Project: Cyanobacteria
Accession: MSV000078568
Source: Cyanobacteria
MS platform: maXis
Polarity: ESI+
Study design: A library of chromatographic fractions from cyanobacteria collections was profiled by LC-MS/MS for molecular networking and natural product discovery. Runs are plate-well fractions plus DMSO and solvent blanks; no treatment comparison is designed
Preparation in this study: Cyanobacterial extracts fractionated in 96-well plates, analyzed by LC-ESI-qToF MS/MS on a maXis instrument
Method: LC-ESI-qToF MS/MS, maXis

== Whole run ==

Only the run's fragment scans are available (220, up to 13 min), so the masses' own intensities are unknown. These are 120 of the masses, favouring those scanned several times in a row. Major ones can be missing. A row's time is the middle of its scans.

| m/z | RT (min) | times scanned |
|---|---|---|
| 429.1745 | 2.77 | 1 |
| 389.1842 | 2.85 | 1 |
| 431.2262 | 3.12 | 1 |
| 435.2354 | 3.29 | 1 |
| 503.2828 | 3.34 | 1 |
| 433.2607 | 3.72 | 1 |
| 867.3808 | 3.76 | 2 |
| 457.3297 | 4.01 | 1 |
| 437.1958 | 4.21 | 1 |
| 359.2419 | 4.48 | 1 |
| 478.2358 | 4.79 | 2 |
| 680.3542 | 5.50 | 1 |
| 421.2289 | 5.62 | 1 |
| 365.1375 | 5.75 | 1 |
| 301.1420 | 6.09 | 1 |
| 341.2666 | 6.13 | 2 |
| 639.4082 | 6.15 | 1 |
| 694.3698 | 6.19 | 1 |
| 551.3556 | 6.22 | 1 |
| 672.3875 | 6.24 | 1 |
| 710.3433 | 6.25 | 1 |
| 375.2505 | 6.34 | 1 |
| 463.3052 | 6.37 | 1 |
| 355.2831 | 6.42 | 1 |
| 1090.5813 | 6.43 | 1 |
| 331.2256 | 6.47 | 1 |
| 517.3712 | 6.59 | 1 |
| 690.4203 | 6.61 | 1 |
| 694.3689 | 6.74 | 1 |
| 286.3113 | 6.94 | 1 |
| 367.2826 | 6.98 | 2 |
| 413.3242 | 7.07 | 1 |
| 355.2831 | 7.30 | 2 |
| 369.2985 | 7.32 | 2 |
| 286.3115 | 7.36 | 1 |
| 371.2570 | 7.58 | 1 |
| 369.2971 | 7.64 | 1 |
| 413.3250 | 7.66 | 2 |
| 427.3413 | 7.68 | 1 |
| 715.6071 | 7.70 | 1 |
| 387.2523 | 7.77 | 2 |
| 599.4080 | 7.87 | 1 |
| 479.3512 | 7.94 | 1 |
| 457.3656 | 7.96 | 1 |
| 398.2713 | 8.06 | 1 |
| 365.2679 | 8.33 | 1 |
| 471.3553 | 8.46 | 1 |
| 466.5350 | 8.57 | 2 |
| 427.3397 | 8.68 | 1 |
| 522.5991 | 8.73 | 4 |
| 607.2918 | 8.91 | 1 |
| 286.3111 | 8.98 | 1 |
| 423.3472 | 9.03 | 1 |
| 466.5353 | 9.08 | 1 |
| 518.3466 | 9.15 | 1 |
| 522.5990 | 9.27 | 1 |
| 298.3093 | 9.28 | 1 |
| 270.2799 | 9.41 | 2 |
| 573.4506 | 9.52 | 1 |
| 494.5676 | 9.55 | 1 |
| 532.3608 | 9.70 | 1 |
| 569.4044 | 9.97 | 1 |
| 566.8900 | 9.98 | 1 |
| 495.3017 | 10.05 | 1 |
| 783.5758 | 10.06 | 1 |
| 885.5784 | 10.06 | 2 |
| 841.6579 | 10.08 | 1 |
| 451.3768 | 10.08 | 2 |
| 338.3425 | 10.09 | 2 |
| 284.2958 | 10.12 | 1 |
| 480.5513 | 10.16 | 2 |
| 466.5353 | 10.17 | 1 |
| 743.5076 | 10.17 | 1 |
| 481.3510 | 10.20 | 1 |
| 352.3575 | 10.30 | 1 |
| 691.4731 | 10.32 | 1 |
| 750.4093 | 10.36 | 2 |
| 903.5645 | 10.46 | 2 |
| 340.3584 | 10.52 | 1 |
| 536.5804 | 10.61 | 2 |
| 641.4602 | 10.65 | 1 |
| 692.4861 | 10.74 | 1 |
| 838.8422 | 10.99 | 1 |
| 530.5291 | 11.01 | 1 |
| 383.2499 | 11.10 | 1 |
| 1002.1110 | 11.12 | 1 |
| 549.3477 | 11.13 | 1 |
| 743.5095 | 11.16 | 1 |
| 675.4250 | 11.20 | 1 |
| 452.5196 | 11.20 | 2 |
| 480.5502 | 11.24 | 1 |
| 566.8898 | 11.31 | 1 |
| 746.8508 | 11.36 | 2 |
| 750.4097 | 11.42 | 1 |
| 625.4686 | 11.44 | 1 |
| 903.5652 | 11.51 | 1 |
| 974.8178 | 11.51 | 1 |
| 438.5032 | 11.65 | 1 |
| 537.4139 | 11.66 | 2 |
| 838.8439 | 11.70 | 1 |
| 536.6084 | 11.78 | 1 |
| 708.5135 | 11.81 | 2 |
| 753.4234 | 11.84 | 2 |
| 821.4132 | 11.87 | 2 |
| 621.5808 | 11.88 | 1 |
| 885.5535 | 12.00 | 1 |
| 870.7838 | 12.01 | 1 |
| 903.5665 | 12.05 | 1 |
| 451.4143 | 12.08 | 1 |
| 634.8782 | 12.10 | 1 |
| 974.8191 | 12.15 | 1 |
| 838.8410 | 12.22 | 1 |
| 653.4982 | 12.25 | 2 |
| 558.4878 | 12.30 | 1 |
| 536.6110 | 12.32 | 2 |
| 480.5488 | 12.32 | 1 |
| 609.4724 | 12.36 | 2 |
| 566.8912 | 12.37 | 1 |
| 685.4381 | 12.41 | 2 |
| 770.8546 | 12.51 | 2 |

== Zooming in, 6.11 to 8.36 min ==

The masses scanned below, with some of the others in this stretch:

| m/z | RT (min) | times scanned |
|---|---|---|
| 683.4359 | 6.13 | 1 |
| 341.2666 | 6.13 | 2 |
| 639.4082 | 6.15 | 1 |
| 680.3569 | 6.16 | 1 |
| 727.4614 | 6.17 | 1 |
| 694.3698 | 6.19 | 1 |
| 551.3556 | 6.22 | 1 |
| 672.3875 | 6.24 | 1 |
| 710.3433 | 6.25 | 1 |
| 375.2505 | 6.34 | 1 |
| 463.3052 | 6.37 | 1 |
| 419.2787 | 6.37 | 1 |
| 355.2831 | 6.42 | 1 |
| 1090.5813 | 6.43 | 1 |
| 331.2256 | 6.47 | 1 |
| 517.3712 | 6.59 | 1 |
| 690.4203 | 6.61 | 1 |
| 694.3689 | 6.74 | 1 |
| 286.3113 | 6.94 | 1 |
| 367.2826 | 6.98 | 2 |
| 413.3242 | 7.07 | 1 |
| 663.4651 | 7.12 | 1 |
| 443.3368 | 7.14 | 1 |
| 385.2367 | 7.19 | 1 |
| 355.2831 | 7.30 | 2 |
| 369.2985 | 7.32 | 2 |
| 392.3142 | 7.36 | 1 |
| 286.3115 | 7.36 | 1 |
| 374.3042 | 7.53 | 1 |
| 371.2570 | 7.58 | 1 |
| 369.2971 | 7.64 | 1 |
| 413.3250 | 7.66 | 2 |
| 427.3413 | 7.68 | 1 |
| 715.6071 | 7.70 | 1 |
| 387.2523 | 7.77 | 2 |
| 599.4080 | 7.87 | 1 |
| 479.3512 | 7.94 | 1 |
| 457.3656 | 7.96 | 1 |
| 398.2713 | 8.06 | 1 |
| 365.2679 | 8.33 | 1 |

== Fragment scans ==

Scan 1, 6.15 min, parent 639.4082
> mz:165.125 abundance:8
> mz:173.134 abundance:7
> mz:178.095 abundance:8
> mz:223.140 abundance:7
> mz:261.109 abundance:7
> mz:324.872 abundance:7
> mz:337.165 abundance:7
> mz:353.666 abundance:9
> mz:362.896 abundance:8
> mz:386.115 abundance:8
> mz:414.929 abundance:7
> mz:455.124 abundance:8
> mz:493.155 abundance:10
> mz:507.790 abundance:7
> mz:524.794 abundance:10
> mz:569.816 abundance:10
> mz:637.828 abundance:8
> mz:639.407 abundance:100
Ion formula probably C33H60NaO10+. This ion alone may not settle the call.

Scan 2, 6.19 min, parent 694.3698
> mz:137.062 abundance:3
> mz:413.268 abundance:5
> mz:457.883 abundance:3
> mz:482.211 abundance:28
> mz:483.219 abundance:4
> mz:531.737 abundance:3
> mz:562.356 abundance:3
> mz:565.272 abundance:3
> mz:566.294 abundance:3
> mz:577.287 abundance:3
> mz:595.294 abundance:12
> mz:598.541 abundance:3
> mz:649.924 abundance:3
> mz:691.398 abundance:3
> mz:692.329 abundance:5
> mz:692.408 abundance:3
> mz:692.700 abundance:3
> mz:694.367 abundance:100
Tentatively palmyramide A, CCCC1OC(=O)C(C(C)C)N=C(O)C(C(C)C)N(C)C(=O)C2CCCN2C(=O)C(Cc2ccccc2)OC(=O)C(C)OC(=O)C1(C)C (C36H53N3O9, [M+Na]+). A better scan would help confirm this. Estimated probability 0.69.
Candidates for C36H53N3O9 [M+Na]+, with the chance of each:
palmyramide A, CCCC1OC(=O)C(C(C)C)N=C(O)C(C(C)C)N(C)C(=O)C2CCCN2C(=O)C(Cc2ccccc2)OC(=O)C(C)OC(=O)C1(C)C: 0.69
something else: 0.31

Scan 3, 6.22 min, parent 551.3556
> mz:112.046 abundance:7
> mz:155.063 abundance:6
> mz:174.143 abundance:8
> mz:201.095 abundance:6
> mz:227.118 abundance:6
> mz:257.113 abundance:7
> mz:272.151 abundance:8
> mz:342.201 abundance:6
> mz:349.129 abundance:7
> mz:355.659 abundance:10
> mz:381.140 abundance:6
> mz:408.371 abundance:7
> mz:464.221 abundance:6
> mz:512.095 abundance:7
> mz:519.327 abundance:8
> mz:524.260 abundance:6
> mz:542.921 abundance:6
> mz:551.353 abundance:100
Ion formula probably C29H52NaO8+. This ion alone may not settle the call.

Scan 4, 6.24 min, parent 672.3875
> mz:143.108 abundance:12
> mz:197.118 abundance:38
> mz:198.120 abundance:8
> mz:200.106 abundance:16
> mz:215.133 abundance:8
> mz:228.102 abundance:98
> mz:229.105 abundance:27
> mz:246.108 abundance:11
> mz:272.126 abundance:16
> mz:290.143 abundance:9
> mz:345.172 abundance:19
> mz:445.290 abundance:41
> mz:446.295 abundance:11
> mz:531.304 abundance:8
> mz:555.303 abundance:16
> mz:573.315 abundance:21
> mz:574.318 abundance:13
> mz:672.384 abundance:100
Appears at about the same time as scan 2, and together they fit one molecule, C36H53N3O9, as [M+Na]+ there and [M+H]+ here. Likely palmyramide A, CCCC1OC(=O)C(C(C)C)N=C(O)C(C(C)C)N(C)C(=O)C2CCCN2C(=O)C(Cc2ccccc2)OC(=O)C(C)OC(=O)C1(C)C or a close isomer (C36H53N3O9, [M+H]+). Estimated probability 0.88. Likely class: Peptidomimetics.
Annotated peaks:
672.384 C36H54N3O9+ precursor
573.315 C31H45N2O8+ loss of C5H9NO
555.303 C31H43N2O7+ loss of C5H11NO2
345.172 C20H25O5+
246.108 C9H16N3O5+
228.102 C14H14NO2+
200.106 C13H14NO+
197.118 C11H17O3+
143.108 C8H15O2+
Candidates for C36H53N3O9 [M+H]+, with the chance of each:
palmyramide A, CCCC1OC(=O)C(C(C)C)N=C(O)C(C(C)C)N(C)C(=O)C2CCCN2C(=O)C(Cc2ccccc2)OC(=O)C(C)OC(=O)C1(C)C: 0.30
something else: 0.70

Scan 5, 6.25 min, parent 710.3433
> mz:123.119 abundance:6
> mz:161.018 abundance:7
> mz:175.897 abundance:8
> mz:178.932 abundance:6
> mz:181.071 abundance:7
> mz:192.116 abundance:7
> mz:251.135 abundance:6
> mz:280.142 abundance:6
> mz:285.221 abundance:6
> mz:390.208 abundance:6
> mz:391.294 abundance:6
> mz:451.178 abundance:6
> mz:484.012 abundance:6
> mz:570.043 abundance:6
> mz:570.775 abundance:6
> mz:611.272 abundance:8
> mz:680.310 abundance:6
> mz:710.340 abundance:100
Elutes with scan 4, and the two masses fit one molecule, C36H53N3O9, as [M+H]+ there and [M+K]+ here. Tentatively palmyramide A, CCCC1OC(=O)C(C(C)C)N=C(O)C(C(C)C)N(C)C(=O)C2CCCN2C(=O)C(Cc2ccccc2)OC(=O)C(C)OC(=O)C1(C)C (C36H53N3O9, [M+K]+). Estimated probability 0.54. Likely class: Peptidomimetics. This ion alone may not settle the call.
Annotated peaks:
710.340 C36H53KN3O9+ precursor
611.272 C31H44KN2O8+ loss of C5H9NO
451.178 C26H27O7+
285.221 C20H29O+
192.116 C10H19KN+
181.071 C6H13O6+
161.018 C4H5N2O5+

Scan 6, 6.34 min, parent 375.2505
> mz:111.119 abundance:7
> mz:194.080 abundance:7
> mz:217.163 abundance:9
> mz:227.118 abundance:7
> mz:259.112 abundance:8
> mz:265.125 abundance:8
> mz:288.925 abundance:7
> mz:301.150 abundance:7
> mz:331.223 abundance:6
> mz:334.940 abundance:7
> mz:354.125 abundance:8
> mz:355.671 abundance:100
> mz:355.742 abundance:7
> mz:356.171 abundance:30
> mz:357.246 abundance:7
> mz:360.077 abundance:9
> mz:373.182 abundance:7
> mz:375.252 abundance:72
Ion formula probably C21H36NaO4+. This ion alone may not settle the call. Much of the strong signal is not assigned to this ion.

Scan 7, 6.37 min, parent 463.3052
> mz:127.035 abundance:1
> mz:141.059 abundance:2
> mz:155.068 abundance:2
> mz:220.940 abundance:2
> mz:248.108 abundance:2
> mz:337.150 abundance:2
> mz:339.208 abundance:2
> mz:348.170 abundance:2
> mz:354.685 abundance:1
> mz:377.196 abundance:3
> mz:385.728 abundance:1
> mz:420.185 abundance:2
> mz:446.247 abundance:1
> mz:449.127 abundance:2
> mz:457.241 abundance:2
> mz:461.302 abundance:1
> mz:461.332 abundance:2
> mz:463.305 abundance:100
Ion formula probably C25H44NaO6+. This ion alone may not settle the call.

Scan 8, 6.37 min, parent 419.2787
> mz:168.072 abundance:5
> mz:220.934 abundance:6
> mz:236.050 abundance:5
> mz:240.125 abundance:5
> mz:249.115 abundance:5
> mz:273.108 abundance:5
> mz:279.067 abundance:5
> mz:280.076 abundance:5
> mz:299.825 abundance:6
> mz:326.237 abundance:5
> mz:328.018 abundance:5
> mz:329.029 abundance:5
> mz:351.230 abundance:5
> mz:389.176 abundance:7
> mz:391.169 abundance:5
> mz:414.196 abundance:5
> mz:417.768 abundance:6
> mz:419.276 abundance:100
Ion formula probably C23H40NaO5+. This ion alone may not settle the call.

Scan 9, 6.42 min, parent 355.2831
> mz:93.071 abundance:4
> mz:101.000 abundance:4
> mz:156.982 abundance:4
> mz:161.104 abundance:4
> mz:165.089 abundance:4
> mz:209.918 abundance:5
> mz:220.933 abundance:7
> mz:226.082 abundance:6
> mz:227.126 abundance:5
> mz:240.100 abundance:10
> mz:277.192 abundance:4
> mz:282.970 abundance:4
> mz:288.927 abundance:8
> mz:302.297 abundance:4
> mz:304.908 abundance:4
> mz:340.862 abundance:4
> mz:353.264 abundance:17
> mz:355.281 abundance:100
Ion formula probably C21H39O4+. A better scan would help confirm this.

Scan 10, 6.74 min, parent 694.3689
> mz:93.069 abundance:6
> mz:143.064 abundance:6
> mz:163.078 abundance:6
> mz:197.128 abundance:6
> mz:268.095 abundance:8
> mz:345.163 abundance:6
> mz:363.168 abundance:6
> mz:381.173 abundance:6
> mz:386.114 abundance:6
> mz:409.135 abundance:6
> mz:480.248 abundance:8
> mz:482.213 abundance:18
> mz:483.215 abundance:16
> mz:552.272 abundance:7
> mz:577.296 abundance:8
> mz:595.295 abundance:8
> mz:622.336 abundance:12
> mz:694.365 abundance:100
[M+Na]+ of C36H53N3O9; a weak lead is palmyramide A, CCCC1OC(=O)C(C(C)C)N=C(O)C(C(C)C)N(C)C(=O)C2CCCN2C(=O)C(Cc2ccccc2)OC(=O)C(C)OC(=O)C1(C)C or something close to it. A better scan would help confirm this. Estimated probability 0.67.
Annotated peaks:
694.365 C36H53N3NaO9+ precursor
386.114 C13H21N3NaO9+
Candidates for C36H53N3O9 [M+Na]+, with the chance of each:
palmyramide A, CCCC1OC(=O)C(C(C)C)N=C(O)C(C(C)C)N(C)C(=O)C2CCCN2C(=O)C(Cc2ccccc2)OC(=O)C(C)OC(=O)C1(C)C: 0.27
something else: 0.73

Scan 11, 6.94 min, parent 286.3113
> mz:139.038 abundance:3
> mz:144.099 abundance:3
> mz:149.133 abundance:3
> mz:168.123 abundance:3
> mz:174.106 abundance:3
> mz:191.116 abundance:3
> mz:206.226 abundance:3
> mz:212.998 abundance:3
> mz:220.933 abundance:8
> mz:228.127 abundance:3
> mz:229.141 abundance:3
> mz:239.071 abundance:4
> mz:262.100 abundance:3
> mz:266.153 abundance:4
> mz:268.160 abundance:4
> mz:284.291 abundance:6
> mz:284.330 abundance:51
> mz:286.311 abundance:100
Ion formula probably C18H40NO+. A better scan would help confirm this.

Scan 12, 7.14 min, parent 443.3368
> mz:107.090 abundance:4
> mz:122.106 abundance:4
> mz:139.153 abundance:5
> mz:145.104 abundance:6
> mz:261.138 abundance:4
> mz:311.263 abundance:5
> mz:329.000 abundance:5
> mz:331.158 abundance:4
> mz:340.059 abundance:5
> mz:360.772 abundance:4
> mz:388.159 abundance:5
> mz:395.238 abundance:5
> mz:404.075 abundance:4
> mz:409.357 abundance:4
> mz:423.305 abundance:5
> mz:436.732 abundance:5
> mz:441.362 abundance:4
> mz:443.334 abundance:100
The ion is C23H48NaO6+. This ion alone may not settle the call.

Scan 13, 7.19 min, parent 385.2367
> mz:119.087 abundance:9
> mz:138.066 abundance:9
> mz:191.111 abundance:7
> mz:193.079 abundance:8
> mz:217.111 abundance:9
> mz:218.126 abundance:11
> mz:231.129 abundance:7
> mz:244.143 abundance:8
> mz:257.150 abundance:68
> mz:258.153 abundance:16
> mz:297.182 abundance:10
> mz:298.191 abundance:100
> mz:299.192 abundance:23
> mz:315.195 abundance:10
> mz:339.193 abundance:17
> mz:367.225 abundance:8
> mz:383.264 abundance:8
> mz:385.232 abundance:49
Ion formula probably C22H34NaO4+. A better scan would help confirm this. Estimated probability 0.66.
Annotated peaks:
385.232 C22H34NaO4+ precursor
367.225 C22H32NaO3+ loss of H2O
339.193 C20H28NaO3+ loss of C2H6O
119.087 C9H11+

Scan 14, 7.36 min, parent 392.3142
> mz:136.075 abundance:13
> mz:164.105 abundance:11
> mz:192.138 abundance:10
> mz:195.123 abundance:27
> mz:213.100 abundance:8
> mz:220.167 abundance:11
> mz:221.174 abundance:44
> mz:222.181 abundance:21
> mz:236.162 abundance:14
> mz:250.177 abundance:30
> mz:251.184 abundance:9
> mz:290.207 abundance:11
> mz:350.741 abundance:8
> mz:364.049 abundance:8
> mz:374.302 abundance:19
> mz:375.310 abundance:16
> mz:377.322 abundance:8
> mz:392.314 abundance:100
Ion formula probably C24H42NO3+. A better scan would help confirm this.

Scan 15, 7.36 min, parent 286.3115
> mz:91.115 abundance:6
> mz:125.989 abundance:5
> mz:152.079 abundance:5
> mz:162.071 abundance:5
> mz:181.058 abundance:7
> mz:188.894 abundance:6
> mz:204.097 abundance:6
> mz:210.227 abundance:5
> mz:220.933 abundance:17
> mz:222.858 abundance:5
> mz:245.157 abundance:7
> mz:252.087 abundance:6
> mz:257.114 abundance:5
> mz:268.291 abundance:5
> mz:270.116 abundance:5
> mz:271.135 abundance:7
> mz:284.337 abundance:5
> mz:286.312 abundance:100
Ion formula probably C18H40NO+. A better scan would help confirm this.

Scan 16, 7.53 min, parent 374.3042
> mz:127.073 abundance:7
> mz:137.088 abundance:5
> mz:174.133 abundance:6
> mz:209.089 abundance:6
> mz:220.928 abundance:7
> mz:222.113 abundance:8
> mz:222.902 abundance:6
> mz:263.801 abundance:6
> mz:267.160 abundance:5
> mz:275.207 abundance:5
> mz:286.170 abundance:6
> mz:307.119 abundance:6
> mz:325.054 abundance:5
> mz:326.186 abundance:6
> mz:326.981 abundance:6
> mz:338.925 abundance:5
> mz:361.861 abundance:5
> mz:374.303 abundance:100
Ion formula probably C24H40NO2+. A better scan would help confirm this.

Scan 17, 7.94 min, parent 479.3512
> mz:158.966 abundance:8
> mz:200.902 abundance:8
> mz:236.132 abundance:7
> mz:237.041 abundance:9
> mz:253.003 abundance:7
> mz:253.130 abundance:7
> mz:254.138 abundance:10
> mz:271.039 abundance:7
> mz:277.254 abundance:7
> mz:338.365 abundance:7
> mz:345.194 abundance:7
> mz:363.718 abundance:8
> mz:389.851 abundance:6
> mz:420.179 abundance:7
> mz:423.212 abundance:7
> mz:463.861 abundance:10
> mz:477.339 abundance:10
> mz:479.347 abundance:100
Ion formula probably C30H48NaO3+. This ion alone may not settle the call.

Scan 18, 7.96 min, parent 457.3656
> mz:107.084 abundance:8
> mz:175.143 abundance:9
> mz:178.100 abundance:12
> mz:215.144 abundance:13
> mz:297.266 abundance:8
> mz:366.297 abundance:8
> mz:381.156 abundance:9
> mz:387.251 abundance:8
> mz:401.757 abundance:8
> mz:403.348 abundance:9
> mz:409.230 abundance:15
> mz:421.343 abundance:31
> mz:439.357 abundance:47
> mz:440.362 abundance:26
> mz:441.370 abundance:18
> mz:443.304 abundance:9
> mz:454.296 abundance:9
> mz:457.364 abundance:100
Ion formula probably C30H49O3+.

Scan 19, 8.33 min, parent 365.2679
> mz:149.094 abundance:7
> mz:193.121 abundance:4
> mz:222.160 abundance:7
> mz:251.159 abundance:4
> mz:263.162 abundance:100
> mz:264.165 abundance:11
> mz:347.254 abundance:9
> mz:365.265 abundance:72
Ion formula probably C20H38NaO4+. Estimated probability 0.67.
Annotated peaks:
365.265 C20H38NaO4+ precursor
347.254 C20H36NaO3+ loss of H2O
263.162 C14H24NaO3+ loss of C6H14O
149.094 C8H14NaO+

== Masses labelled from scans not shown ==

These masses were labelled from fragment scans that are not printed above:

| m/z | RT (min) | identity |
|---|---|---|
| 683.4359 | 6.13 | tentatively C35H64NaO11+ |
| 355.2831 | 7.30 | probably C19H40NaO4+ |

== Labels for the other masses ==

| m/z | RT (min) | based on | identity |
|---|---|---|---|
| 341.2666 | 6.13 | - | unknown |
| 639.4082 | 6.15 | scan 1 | tentatively C33H60NaO10+ |
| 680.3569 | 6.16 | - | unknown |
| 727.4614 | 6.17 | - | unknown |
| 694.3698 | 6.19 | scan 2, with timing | probably [M+Na]+ of the molecule that gives 672.3875 (likely palmyramide A or an isomer) |
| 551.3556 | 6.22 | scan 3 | tentatively C29H52NaO8+ |
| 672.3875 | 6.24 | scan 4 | likely palmyramide A or an isomer, C36H53N3O9 [M+H]+ |
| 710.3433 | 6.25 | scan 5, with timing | probably [M+K]+ of the molecule that gives 672.3875 (likely palmyramide A or an isomer) |
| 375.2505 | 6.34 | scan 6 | tentatively C21H36NaO4+ (the spectrum may be mixed) |
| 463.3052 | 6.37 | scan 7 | tentatively C25H44NaO6+ |
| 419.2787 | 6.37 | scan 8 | tentatively C23H40NaO5+ |
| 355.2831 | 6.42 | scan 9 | tentatively C21H39O4+ |
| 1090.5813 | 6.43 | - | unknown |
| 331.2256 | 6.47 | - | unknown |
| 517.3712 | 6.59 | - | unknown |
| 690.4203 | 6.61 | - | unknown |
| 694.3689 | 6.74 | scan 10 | tentatively palmyramide A or an isomer, C36H53N3O9 [M+Na]+ |
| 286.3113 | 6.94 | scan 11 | tentatively C18H40NO+ |
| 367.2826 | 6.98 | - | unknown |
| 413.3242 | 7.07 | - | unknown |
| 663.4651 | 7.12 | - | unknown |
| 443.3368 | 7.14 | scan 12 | probably C23H48NaO6+ |
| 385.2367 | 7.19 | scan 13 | tentatively C22H34NaO4+ |
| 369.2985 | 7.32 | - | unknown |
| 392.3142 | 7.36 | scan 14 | tentatively C24H42NO3+ |
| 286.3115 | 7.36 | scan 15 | tentatively C18H40NO+ |
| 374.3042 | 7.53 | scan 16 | tentatively C24H40NO2+ |
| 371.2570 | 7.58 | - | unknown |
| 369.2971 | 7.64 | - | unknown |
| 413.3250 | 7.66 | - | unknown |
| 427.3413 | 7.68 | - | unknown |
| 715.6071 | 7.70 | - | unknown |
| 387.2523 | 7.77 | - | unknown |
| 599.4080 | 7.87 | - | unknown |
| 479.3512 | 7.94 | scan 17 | tentatively C30H48NaO3+ |
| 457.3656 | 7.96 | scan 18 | tentatively C30H49O3+ |
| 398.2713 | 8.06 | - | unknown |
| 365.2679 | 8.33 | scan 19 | tentatively C20H38NaO4+ |

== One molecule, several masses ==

- At 6.24 min, 3 masses probably come from one molecule, likely palmyramide A or an isomer (C36H53N3O9): 672.3875 [M+H]+, 694.3698 [M+Na]+ and 710.3433 [M+K]+.